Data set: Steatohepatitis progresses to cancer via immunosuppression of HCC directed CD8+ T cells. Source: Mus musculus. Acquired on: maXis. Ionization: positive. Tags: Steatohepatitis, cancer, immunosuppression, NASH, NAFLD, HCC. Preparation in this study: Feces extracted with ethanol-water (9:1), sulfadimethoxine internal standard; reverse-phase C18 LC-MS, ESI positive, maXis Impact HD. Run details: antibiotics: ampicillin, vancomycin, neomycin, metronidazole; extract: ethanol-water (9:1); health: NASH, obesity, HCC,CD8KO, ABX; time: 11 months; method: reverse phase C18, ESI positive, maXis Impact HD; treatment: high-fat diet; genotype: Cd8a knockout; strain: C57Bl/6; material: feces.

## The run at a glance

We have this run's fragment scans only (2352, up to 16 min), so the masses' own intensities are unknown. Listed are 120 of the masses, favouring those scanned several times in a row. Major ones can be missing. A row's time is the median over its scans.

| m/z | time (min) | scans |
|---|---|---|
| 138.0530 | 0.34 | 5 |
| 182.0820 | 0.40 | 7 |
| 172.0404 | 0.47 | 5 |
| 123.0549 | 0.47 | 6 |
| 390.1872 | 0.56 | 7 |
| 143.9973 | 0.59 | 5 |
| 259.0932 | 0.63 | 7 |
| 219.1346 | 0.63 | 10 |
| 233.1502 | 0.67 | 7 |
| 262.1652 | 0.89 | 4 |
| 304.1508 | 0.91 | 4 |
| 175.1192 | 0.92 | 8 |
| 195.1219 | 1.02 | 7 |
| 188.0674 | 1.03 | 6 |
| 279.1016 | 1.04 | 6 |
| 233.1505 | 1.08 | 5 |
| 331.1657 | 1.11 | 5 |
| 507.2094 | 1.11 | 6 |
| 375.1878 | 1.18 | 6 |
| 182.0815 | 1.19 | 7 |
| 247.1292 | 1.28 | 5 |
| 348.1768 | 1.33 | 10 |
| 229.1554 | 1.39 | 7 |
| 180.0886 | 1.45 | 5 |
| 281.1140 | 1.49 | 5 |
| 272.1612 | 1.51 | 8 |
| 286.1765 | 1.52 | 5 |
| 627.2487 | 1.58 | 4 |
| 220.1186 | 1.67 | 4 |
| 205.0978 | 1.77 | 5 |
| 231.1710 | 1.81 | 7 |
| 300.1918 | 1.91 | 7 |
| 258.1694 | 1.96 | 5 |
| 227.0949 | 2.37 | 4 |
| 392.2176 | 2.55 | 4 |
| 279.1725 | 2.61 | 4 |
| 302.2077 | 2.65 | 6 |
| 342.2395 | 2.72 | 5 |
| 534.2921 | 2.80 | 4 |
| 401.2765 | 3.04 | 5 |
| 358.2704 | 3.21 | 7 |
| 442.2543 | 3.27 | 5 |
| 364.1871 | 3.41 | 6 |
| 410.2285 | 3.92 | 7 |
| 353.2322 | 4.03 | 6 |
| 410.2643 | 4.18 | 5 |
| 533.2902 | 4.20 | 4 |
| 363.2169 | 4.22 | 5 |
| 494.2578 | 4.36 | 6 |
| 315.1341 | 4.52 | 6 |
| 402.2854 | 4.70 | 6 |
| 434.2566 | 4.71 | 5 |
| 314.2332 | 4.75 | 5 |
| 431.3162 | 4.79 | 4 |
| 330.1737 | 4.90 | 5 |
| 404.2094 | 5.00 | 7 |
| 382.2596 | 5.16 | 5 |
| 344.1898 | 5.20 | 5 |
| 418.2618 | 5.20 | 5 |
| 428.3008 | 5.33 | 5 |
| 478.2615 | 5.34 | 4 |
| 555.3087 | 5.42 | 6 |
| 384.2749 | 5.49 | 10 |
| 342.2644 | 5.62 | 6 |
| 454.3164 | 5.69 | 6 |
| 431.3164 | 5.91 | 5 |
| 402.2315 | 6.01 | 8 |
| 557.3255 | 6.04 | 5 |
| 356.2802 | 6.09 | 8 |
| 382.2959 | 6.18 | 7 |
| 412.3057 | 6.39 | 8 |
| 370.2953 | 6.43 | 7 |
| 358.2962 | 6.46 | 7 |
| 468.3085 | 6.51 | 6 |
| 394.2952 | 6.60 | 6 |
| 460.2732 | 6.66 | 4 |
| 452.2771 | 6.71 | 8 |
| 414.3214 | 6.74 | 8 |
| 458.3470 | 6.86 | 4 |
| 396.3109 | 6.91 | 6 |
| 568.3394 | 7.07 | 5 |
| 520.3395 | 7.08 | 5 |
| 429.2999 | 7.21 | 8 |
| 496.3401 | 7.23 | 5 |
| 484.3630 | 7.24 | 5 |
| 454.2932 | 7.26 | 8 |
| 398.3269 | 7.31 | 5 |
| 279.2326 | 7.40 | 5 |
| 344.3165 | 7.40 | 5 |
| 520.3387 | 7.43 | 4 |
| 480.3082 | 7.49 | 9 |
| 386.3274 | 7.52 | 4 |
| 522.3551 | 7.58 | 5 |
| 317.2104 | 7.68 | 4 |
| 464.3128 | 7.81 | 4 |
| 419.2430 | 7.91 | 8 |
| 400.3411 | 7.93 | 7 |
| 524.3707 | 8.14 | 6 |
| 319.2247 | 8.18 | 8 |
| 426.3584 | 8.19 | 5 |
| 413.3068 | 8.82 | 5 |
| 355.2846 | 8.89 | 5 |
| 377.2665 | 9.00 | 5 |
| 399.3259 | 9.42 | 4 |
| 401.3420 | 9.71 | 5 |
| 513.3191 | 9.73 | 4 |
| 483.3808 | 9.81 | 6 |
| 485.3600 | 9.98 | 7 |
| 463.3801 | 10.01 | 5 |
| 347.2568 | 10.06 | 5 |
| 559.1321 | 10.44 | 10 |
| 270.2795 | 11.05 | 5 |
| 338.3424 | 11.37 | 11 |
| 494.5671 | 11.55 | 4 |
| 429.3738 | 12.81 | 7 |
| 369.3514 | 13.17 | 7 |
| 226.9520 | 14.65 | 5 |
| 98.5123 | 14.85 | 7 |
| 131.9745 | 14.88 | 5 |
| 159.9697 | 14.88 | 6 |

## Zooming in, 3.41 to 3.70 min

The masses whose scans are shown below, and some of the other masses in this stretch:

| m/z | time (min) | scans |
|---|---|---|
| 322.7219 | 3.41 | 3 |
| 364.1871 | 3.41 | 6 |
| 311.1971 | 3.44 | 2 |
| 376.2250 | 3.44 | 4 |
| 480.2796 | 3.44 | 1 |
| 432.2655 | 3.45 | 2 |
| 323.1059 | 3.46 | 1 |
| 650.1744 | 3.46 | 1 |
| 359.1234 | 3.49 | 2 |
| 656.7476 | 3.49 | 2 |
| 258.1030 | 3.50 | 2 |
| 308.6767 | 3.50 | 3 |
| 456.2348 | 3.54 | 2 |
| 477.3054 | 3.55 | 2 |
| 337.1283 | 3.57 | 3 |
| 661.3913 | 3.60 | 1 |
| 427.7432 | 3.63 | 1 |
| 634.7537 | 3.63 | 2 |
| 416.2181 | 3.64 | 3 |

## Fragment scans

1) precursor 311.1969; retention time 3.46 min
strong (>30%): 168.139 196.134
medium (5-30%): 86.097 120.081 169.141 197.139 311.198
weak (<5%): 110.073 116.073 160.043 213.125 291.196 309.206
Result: Likely formula C16H26N2O4 ([M+H]+, ion C16H27N2O4+). Confidence 0.79. Class: Carboxylic acids and derivatives.
Possible structures for C16H26N2O4 [M+H]+ (probability):
  CC(C)(C)CC(=O)N1CCCC1C(=O)N1CCC(C(=O)O)C1 0.13
  CCCCCC(=O)N1CCCC1C(=O)N1CCCC1C(=O)O (in silico) 0.06
  none of these 0.81
Fragment ions:
  311.198: C16H27N2O4+ precursor
  196.134: C11H18NO2+
  168.139: C10H18NO+
  120.081: C8H10N+
  86.097: C5H12N+

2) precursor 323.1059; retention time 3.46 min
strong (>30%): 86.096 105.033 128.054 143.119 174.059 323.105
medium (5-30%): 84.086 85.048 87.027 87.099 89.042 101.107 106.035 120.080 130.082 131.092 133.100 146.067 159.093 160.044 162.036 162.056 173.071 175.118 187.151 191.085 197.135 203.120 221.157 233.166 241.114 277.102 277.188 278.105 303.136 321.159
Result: Likely formula C15H18N2O4S ([M+H]+, ion C15H19N2O4S+). A better scan would help confirm this. Confidence 0.73.
Fragment ions:
  323.105: C15H19N2O4S+ precursor
  277.102: C14H17N2O2S+
  191.085: C7H15N2O2S+
  174.059: C7H12NO2S+
  173.071: C10H9N2O+
  162.056: C9H8NO2+
  162.036: C9H8NS+
  160.044: C6H10NO2S+
  159.093: C10H11N2+
  143.119: C7H15N2O+
  133.100: C10H13+
  128.054: C6H10NS+
  120.080: C8H10N+
  105.033: C7H5O+
  101.107: C5H13N2+
  89.042: C4H9S+
  87.027: C4H7S+
  86.096: C5H12N+

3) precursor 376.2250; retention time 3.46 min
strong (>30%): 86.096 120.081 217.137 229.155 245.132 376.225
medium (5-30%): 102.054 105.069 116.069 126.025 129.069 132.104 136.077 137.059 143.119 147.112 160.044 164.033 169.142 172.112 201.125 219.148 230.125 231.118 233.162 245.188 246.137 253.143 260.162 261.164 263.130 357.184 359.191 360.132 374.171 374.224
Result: Best ion formula, uncertain: C20H30N3O4+. A better scan would help confirm this. Confidence 0.73.
Possible structures for C20H29N3O4 [M+H]+ (probability):
  Phe-Pro-Ile, CCC(C)C(NC(=O)C1CCCN1C(=O)C(N)Cc1ccccc1)C(=O)O 0.24
  CC(C)C(NC(=O)C1CCN(C(=O)C(N)Cc2ccccc2)CC1)C(=O)O 0.08
  none of these 0.68
Fragment ions:
  376.225: C20H30N3O4+ precursor
  253.143: C14H21O4+
  245.132: C19H17+
  231.118: C18H15+
  229.155: C11H21N2O3+
  219.148: C13H19N2O+
  201.125: C9H17N2O3+
  172.112: C12H14N+
  164.033: C8H6NO3+
  147.112: C6H15N2O2+
  143.119: C7H15N2O+
  137.059: C8H9O2+
  136.077: C8H10NO+
  129.069: C10H9+
  120.081: C8H10N+
  116.069: C5H10NO2+
  105.069: C8H9+
  102.054: C4H8NO2+
  86.096: C5H12N+

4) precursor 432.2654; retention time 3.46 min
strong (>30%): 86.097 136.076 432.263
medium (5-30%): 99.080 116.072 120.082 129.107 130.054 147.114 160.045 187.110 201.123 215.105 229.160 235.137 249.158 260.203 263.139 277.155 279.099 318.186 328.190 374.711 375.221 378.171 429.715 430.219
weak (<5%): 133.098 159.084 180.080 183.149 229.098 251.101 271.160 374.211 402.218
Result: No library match. Formula: undetermined. Fragments with one fitting formula: 116.072 C5H10NO2+, 86.097 C5H12N+. Often a marker: 86.097 (leucine or isoleucine immonium); isomers are possible.

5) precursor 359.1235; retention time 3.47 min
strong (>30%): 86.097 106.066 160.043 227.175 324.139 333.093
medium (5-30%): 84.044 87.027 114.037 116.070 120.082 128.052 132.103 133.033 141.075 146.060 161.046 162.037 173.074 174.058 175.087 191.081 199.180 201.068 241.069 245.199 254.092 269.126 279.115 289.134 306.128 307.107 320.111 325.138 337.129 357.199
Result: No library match. Formula: undetermined. Fragments with one fitting formula: 116.070 C5H10NO2+, 106.066 C7H8N+, 86.097 C5H12N+. Often a marker: 86.097 (leucine or isoleucine immonium); isomers are possible.

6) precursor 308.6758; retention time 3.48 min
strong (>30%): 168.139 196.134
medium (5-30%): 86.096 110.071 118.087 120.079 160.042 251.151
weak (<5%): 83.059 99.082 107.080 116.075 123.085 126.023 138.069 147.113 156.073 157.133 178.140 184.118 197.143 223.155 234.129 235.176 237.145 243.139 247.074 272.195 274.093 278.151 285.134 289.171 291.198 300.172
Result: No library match. Formula: undetermined. Fragments with one fitting formula: 86.096 C5H12N+.

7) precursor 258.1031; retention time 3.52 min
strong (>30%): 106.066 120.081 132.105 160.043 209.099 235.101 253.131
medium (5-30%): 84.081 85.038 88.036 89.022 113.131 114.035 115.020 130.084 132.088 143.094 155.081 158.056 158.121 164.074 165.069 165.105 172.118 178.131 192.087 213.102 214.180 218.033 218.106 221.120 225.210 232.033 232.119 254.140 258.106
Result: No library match. Formula: undetermined. Fragments with one fitting formula: 120.081 C8H10N+, 106.066 C7H8N+, 89.022 C3H5O3+, 85.038 C3H5N2O+, 84.081 C5H10N+. Often a marker: 120.081 (phenylalanine immonium), 84.081 (lysine or pipecolate immonium); isomers are possible.

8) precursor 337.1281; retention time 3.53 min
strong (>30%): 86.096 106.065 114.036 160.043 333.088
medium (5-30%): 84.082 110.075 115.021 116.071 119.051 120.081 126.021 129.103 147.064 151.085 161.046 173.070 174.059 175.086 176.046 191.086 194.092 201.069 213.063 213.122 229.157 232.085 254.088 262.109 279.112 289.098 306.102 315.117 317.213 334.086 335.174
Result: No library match. Formula: undetermined. Fragments with one fitting formula: 116.071 C5H10NO2+, 86.096 C5H12N+, 84.082 C5H10N+. Often a marker: 86.096 (leucine or isoleucine immonium), 84.082 (lysine or pipecolate immonium); isomers are possible.

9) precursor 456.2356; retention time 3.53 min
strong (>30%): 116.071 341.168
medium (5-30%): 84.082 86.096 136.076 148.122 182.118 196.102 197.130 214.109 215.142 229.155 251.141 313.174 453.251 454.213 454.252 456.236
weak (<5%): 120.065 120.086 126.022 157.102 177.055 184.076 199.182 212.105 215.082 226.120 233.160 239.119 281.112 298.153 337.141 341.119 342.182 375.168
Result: Best ion formula, uncertain: C19H39NO9P+. This spectrum alone may not be enough to confirm it. Confidence 0.53.
Fragment ions:
  456.236: C19H39NO9P+ precursor
  281.112: C11H22O6P+
  251.141: C11H24O4P+
  215.142: C15H19O+
  215.082: C10H16O3P+
  214.109: C10H16NO4+
  197.130: C8H22O3P+
  184.076: C12H10NO+
  182.118: C10H16NO2+
  136.076: C8H10NO+
  120.065: C4H10NO3+
  116.071: C5H10NO2+
  86.096: C5H12N+
  84.082: C5H10N+

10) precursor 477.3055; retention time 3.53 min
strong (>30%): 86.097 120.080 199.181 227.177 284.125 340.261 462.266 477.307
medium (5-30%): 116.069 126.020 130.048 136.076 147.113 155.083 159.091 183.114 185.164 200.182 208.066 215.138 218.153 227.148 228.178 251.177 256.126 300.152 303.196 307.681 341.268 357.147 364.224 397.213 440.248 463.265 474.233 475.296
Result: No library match. Formula: undetermined. Fragments with one fitting formula: 116.069 C5H10NO2+, 86.097 C5H12N+. Often a marker: 86.097 (leucine or isoleucine immonium); isomers are possible.

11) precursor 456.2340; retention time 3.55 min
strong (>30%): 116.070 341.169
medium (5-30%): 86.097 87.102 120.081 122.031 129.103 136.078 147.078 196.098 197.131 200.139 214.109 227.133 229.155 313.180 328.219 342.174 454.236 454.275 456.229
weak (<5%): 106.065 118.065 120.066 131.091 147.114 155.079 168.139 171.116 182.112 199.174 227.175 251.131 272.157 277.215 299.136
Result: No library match. Formula: undetermined. Fragments with one fitting formula: 116.070 C5H10NO2+, 86.097 C5H12N+. Often a marker: 86.097 (leucine or isoleucine immonium); isomers are possible.

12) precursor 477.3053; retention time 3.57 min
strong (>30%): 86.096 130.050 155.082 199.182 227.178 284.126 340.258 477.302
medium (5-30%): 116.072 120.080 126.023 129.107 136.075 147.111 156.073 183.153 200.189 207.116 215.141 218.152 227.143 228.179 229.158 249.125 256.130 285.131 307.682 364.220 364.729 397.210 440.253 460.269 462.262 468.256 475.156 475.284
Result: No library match. Formula: undetermined. Fragments with one fitting formula: 116.072 C5H10NO2+, 86.096 C5H12N+. Often a marker: 86.096 (leucine or isoleucine immonium); isomers are possible.

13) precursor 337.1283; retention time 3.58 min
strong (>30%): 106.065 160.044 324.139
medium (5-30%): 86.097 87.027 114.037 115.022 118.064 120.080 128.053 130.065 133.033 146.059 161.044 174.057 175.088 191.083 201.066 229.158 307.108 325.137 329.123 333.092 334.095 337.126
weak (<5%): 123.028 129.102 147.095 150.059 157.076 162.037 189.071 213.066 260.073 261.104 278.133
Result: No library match. Formula: undetermined. Fragments with one fitting formula: 106.065 C7H8N+, 86.097 C5H12N+.

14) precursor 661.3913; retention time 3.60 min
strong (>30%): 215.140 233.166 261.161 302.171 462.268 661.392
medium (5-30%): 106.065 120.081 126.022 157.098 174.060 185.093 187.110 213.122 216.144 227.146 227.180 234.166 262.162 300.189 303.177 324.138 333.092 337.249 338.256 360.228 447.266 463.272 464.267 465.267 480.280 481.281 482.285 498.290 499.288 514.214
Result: Likely formula C33H52N6O8 ([M+H]+, ion C33H53N6O8+). Confidence 0.89. Class: Polypeptides. A better scan would help confirm this.
Possible structures for C33H52N6O8 [M+H]+ (probability):
  CC(C)CC(NC(=O)C(N)Cc1ccccc1)C(=O)NC(C(=O)NC(CO)C(=O)N1CCCC1C(=O)NC(C(=O)O)C(C)C)C(C)C (in silico) 0.07
  CCC(C)C(NC(=O)C(N)Cc1ccccc1)C(=O)NC(C(=O)NC(CO)C(=O)N1CCCC1C(=O)NC(C(=O)O)C(C)C)C(C)C (in silico) 0.04
  none of these 0.89
Fragment ions:
  661.392: C33H53N6O8+ precursor
  480.280: C23H38N5O6+
  462.268: C23H36N5O5+
  302.171: C13H24N3O5+
  261.161: C15H21N2O2+
  233.166: C14H21N2O+
  227.180: C17H23+
  215.140: C10H19N2O3+
  185.093: C8H13N2O3+
  157.098: C7H13N2O2+
  120.081: C8H10N+
  106.065: C7H8N+

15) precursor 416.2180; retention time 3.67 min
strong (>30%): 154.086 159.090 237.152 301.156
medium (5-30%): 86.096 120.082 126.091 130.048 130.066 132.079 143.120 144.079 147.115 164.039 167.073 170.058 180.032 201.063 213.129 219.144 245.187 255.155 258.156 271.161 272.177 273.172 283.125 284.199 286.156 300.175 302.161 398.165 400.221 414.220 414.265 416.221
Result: Likely formula C22H29N3O5 ([M+H]+, ion C22H30N3O5+). A better scan would help confirm this. Confidence 0.89.
Fragment ions:
  416.221: C22H30N3O5+ precursor
  301.156: C17H21N2O3+
  286.156: C16H20N3O2+
  283.125: C20H15N2+
  272.177: C16H22N3O+
  213.129: C15H17O+
  170.058: C11H8NO+
  159.090: C10H11N2+
  154.086: C8H12NO2+
  132.079: C9H10N+
  130.066: C9H8N+
  126.091: C7H12NO+
  120.082: C8H10N+
  86.096: C5H12N+

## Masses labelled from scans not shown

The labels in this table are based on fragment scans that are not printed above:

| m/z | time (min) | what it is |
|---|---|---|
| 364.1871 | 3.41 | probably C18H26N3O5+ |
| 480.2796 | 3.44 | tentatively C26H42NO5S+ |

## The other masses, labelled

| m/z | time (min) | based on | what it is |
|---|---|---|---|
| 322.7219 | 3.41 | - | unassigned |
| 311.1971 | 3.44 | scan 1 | probably C16H26N2O4 [M+H]+ |
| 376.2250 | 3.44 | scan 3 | tentatively C20H30N3O4+ |
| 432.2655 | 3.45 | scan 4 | unassigned |
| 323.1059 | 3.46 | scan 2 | probably C15H18N2O4S [M+H]+ |
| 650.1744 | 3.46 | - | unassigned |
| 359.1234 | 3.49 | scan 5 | unassigned |
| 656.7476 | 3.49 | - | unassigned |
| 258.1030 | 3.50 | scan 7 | unassigned |
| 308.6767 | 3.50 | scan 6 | unassigned |
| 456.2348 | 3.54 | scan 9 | tentatively C19H39NO9P+ |
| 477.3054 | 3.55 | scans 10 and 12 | unassigned |
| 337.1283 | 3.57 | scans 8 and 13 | unassigned |
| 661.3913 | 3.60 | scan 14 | probably C33H52N6O8 [M+H]+ |
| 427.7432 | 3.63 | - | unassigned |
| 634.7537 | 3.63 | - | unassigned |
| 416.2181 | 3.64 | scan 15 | probably C22H29N3O5 [M+H]+ |